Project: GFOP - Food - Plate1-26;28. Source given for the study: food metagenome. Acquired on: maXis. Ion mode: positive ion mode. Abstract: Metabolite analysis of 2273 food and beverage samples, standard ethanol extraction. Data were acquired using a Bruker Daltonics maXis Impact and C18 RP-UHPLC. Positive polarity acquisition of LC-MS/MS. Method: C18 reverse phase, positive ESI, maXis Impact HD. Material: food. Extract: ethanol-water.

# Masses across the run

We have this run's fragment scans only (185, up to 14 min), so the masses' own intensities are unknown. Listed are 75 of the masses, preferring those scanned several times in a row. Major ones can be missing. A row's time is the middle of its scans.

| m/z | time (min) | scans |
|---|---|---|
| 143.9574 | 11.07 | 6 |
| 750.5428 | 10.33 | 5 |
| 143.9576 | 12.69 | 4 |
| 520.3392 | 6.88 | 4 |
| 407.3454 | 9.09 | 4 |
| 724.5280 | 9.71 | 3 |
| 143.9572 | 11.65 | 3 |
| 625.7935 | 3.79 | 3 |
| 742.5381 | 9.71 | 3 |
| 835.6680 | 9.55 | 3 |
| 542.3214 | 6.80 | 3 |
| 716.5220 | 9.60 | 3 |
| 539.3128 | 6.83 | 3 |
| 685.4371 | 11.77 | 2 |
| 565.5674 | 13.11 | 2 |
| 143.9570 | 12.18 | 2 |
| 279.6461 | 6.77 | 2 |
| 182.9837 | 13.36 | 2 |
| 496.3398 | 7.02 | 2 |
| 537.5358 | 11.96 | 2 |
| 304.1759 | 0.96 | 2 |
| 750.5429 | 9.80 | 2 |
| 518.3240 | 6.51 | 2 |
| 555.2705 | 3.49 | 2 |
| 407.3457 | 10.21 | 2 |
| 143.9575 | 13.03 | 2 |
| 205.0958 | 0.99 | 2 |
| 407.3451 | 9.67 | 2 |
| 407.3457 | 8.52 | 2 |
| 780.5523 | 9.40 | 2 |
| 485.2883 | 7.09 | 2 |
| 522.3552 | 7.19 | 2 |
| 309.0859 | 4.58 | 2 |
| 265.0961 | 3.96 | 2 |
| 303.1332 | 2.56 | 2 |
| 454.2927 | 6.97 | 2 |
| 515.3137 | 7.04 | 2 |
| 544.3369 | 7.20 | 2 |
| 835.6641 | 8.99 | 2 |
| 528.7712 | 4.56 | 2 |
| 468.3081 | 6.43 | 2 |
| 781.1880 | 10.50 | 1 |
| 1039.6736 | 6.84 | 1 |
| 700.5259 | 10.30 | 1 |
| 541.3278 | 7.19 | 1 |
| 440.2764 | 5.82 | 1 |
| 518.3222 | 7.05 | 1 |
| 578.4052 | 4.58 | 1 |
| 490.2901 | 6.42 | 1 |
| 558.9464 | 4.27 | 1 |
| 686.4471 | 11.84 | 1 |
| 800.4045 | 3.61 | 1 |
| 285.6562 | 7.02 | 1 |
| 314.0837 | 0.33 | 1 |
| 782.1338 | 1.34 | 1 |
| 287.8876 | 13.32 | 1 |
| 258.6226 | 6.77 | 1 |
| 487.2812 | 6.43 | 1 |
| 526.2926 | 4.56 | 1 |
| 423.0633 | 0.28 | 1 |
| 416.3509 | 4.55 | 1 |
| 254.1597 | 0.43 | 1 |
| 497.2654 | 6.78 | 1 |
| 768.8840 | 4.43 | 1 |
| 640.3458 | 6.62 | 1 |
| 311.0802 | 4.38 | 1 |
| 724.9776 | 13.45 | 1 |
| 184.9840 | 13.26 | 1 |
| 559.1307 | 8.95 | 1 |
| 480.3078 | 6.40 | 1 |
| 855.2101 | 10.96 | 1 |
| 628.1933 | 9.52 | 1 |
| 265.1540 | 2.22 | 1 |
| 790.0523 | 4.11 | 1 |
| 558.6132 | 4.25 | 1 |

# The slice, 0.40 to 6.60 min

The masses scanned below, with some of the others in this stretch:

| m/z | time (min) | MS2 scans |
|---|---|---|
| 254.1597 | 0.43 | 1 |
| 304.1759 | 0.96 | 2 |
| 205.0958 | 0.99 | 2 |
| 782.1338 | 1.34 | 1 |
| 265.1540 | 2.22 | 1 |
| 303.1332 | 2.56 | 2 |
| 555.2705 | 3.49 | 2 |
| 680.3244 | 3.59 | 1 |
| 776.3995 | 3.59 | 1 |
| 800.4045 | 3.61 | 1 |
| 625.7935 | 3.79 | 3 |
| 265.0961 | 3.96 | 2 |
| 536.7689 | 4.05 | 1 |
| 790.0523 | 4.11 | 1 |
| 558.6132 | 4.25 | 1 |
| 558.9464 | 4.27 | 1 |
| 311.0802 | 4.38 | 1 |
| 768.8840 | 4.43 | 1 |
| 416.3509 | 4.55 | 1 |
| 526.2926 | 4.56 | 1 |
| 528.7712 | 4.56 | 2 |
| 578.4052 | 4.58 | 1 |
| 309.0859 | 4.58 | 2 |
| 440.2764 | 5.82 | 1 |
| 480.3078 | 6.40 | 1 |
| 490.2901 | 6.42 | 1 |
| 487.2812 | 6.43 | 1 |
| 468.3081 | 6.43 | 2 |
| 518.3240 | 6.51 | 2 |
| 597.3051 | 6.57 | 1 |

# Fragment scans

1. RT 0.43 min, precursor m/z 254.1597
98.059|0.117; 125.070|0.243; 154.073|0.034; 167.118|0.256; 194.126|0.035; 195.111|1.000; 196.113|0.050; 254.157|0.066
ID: Tentatively Verpacamide A, NC(N)=NCCCC1NC(=O)C2CCCN2C1=O or a related isomer (C11H19N5O2, [M+H]+). Class: Carboxylic acids and derivatives.
Peaks:
  98.059 C5H8NO+ loss of C6H12N4O
  125.070 C6H9N2O+ loss of C5H11N3O
  167.118 C9H15N2O+ loss of C2H5N3O
  195.111 C10H15N2O2+ loss of CH5N3
  254.157 C11H20N5O2+ precursor

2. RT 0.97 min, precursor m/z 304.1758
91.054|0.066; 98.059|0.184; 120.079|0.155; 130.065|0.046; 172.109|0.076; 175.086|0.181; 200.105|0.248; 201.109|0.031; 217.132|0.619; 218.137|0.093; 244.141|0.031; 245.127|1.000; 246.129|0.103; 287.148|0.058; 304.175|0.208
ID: [M+H]+ of C15H21N5O2; probably N=C(N)NCCCC1NC(=O)C(Cc2ccccc2)NC1=O or a near isomer. Class: Carboxylic acids and derivatives.
Peaks:
  91.054 C7H7+
  98.059 C5H8NO+
  120.079 C8H10N+ loss of C7H12N4O2
  130.065 C9H8N+ loss of C6H14N4O2
  175.086 C10H11N2O+ loss of C5H11N3O
  217.132 C13H17N2O+ loss of C2H5N3O
  245.127 C14H17N2O2+ loss of CH5N3
  287.148 C15H19N4O2+ loss of NH3
  304.175 C15H22N5O2+ precursor

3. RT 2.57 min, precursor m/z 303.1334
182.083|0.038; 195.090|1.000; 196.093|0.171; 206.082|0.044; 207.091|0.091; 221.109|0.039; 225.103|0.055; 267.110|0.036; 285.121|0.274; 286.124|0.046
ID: [M+H]+ of C16H18N2O4; best candidate, uncertain: Aspergillspin B, OCC(O)C(O)CC(O)c1nccc2c1[nH]c1ccccc12. Class: Harmala alkaloids.
Peaks:
  195.090 C13H11N2+ loss of C3H8O4
  207.091 C14H11N2+
  285.121 C16H17N2O3+ loss of H2O
Structure candidates for C16H18N2O4 [M+H]+, most likely first:
  Aspergillspin B, OCC(O)C(O)CC(O)c1nccc2c1[nH]c1ccccc12 (0.63)
  other (0.37)

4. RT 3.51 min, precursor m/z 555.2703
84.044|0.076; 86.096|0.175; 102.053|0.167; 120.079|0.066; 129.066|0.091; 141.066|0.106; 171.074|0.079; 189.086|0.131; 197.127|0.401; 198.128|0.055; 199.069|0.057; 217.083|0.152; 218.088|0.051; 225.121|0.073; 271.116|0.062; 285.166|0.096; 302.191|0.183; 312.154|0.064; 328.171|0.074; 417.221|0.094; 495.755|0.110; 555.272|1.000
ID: No annotation.

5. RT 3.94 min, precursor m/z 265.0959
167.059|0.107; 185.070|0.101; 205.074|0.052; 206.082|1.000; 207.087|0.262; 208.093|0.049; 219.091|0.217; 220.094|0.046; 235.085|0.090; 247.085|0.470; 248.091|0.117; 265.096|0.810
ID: [M+H]+ of C16H12N2O2, probably Perlolyrine, OCc1ccc(-c2nccc3c2[nH]c2ccccc23)o1.
Peaks:
  167.059 C11H7N2+ (piece *c1nccc2c1[nH]c1ccccc12)
  185.070 C11H9N2O+ loss of C5H4O
  205.074 C14H9N2+ loss of C2H4O2
  206.082 C14H10N2+•
  219.091 C15H11N2+ loss of CH2O2
  235.085 C15H11N2O+ loss of CH2O
  247.085 C16H11N2O+ loss of H2O
  265.096 C16H13N2O2+ precursor
Structure candidates for C16H12N2O2 [M+H]+, most likely first:
  Perlolyrine, OCc1ccc(-c2nccc3c2[nH]c2ccccc23)o1 (0.74)
  other (0.26)

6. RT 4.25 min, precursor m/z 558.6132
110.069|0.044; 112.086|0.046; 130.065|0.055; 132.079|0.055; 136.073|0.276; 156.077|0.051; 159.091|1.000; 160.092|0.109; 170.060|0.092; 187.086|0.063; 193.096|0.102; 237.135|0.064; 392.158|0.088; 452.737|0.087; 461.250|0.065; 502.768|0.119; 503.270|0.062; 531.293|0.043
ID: Unassigned.

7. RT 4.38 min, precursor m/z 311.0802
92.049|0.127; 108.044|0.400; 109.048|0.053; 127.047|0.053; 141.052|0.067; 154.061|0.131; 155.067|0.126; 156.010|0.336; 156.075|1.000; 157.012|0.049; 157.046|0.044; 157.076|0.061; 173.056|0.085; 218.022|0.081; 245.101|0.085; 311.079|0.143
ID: [M+H]+ of C12H14N4O4S, probably Sulfadimethoxine, COc1cc(NS(=O)(=O)c2ccc(N)cc2)nc(OC)n1. Class: Benzene and substituted derivatives.
Peaks:
  92.049 C6H6N+ (piece *c1ccc(N)cc1)
  108.044 C6H6NO+
  154.061 C6H8N3O2+ (piece *Nc1cc(OC)nc(OC)n1)
  155.067 C6H9N3O2+•
  156.010 C6H6NO2S+ (piece *S(=O)(=O)c1ccc(N)cc1)
  156.075 C6H10N3O2+ (piece *Nc1cc(OC)nc(OC)n1)
  218.022 C6H8N3O4S+ (piece *S(=O)(=O)Nc1cc(OC)nc(OC)n1)
  245.101 C12H13N4O2+ loss of H2O2S
  311.079 C12H15N4O4S+ precursor
Structure candidates for C12H14N4O4S [M+H]+, most likely first:
  Sulfadimethoxine, COc1cc(NS(=O)(=O)c2ccc(N)cc2)nc(OC)n1 (0.78)
  sulphamoprine, COc1cc(OC)nc(NS(=O)(=O)c2ccc(N)cc2)n1 (0.09)
  Sulfadoxine, COc1ncnc(NS(=O)(=O)c2ccc(N)cc2)c1OC (0.05)
  other (0.08)

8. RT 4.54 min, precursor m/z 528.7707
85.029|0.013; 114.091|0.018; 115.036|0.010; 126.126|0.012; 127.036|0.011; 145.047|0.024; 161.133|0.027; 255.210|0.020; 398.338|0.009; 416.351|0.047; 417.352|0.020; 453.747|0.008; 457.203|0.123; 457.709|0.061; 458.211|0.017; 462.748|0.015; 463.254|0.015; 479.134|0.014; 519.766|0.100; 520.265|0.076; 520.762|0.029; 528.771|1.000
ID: Not annotated.

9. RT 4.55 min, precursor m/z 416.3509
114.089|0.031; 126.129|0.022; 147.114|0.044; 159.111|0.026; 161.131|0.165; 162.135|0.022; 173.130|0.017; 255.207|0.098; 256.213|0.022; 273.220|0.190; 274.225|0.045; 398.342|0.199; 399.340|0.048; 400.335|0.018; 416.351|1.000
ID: [M+H]+ of C27H45NO2, probably Tomatidine, CC1CCC2(NC1)OC1CC3C4CCC5CC(O)CCC5(C)C4CCC3(C)C1C2C. Class: Steroids and steroid derivatives.
Peaks:
  161.131 C12H17+
  173.130 C13H17+
  255.207 C19H27+ loss of C8H19NO2
  273.220 C19H29O+ loss of C8H17NO
  398.342 C27H44NO+ loss of H2O
  416.351 C27H46NO2+ precursor
Structure candidates for C27H45NO2 [M+H]+, most likely first:
  Tomatidine, CC1CCC2(NC1)OC1CC3C4CCC5CC(O)CCC5(C)C4CCC3(C)C1C2C (0.70)
  other (0.30)

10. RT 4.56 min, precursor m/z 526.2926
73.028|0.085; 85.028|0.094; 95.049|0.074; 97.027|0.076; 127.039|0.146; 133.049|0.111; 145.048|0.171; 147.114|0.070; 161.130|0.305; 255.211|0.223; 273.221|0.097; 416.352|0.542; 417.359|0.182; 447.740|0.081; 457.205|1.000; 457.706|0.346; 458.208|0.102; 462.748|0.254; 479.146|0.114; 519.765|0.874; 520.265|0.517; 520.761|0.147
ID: Unknown.

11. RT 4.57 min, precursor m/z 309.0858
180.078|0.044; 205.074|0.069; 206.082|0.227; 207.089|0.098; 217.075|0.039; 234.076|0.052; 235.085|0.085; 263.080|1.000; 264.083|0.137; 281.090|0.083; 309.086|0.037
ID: [M+H]+ of C17H12N2O4, probably Flazin, O=C(O)c1cc2c([nH]c3ccccc32)c(-c2ccc(CO)o2)n1. Class: Harmala alkaloids.
Peaks:
  205.074 C14H9N2+ loss of C3H4O4
  206.082 C14H10N2+•
  235.085 C15H11N2O+ loss of C2H2O3
  263.080 C16H11N2O2+ loss of CH2O2
  281.090 C16H13N2O3+ loss of CO
  309.086 C17H13N2O4+ precursor
Structure candidates for C17H12N2O4 [M+H]+, most likely first:
  Flazin, O=C(O)c1cc2c([nH]c3ccccc32)c(-c2ccc(CO)o2)n1 (0.81)
  other (0.19)

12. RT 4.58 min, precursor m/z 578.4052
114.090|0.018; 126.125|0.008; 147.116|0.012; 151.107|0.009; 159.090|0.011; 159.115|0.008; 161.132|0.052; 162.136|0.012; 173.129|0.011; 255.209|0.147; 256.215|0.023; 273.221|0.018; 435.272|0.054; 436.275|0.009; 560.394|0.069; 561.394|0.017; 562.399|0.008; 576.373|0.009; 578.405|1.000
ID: [M+H]+ of C33H55NO7; probably CC1CCC2(NC1)OC1CC3C4CCC5CC(OC6OC(CO)C(O)C(O)C6O)CCC5(C)C4CCC3(C)C1C2C or a near isomer. Class: Steroids and steroid derivatives.
Peaks:
  114.090 C6H12NO+
  147.116 C11H15+
  159.115 C12H15+
  161.132 C12H17+
  255.209 C19H27+
  273.221 C19H29O+
  435.272 C25H39O6+ loss of C8H17NO
  560.394 C33H54NO6+ loss of H2O
  578.405 C33H56NO7+ precursor

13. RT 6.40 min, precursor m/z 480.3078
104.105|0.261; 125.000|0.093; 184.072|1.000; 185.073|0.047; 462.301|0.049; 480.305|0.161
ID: Tentatively the lipid LPC 15:1 (C23H46NO7P, [M+H]+). This scan alone may not settle the call.
Peaks:
  125.000 C2H6O4P+
  184.072 C5H15NO4P+
  480.305 C23H47NO7P+ precursor

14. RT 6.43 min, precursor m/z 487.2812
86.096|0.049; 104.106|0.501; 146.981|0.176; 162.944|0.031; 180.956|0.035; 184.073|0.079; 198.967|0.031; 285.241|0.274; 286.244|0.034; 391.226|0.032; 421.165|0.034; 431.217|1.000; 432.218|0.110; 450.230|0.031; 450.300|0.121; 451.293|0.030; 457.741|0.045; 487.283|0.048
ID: Precursor loses C4H8 to 431.217.

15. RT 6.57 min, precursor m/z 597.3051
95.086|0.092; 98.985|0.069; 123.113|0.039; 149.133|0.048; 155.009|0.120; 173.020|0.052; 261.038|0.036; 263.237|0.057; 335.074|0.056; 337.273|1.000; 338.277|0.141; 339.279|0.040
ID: Tentatively the lipid LPI 18:2 (C27H49O12P, [M+H]+).
Peaks:
  95.086 C7H11+
  98.985 H4O4P+
  155.009 C3H8O5P+
  173.020 C3H10O6P+
  263.237 C18H31O+
  335.074 C9H20O11P+
  337.273 C21H37O3+

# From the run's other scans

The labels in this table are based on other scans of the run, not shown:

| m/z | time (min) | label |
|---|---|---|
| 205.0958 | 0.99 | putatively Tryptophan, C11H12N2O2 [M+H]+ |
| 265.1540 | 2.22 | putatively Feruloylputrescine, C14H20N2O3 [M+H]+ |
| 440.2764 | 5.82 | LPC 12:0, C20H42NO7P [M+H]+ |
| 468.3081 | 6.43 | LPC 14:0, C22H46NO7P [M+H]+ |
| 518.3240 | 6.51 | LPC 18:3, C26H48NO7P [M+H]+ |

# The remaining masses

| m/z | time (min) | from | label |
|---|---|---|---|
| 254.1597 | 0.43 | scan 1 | tentatively Verpacamide A or an isomer, C11H19N5O2 [M+H]+ |
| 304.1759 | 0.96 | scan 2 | likely N=C(N)NCCCC1NC(=O)C(Cc2ccccc2)NC1=O or an isomer, C15H21N5O2 [M+H]+ |
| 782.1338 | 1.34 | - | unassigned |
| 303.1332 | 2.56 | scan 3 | tentatively Aspergillspin B, C16H18N2O4 [M+H]+ |
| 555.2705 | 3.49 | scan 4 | unassigned |
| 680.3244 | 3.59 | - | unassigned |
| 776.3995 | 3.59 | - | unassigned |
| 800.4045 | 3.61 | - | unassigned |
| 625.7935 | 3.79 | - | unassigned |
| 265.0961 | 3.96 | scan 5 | likely Perlolyrine, C16H12N2O2 [M+H]+ |
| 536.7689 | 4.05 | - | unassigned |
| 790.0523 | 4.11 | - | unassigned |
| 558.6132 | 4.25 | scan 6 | unassigned |
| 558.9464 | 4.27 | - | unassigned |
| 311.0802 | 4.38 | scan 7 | likely Sulfadimethoxine, C12H14N4O4S [M+H]+, often an added standard |
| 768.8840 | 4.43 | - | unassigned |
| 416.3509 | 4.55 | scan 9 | likely Tomatidine, C27H45NO2 [M+H]+ |
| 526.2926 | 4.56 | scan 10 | unassigned |
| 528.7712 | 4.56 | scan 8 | unassigned |
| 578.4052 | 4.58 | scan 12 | likely CC1CCC2(NC1)OC1CC3C4CCC5CC(OC6OC(CO)C(O)C(O)C6O)CCC5(C)C4CCC3(C)C1C2C or an isomer, C33H55NO7 [M+H]+ |
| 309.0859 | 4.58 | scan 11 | likely Flazin, C17H12N2O4 [M+H]+ |
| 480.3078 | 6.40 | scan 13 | tentatively LPC 15:1, C23H46NO7P [M+H]+ |
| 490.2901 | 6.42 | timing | probably [M+Na]+ of the molecule that gives 468.3081 (LPC 14:0) |
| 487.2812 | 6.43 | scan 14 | unassigned |
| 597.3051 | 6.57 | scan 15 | tentatively LPI 18:2, C27H49O12P [M+H]+ |

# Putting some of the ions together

- At 6.43 min, 2 masses probably come from one molecule, LPC 14:0 (C22H46NO7P): 468.3081 [M+H]+ and 490.2901 [M+Na]+.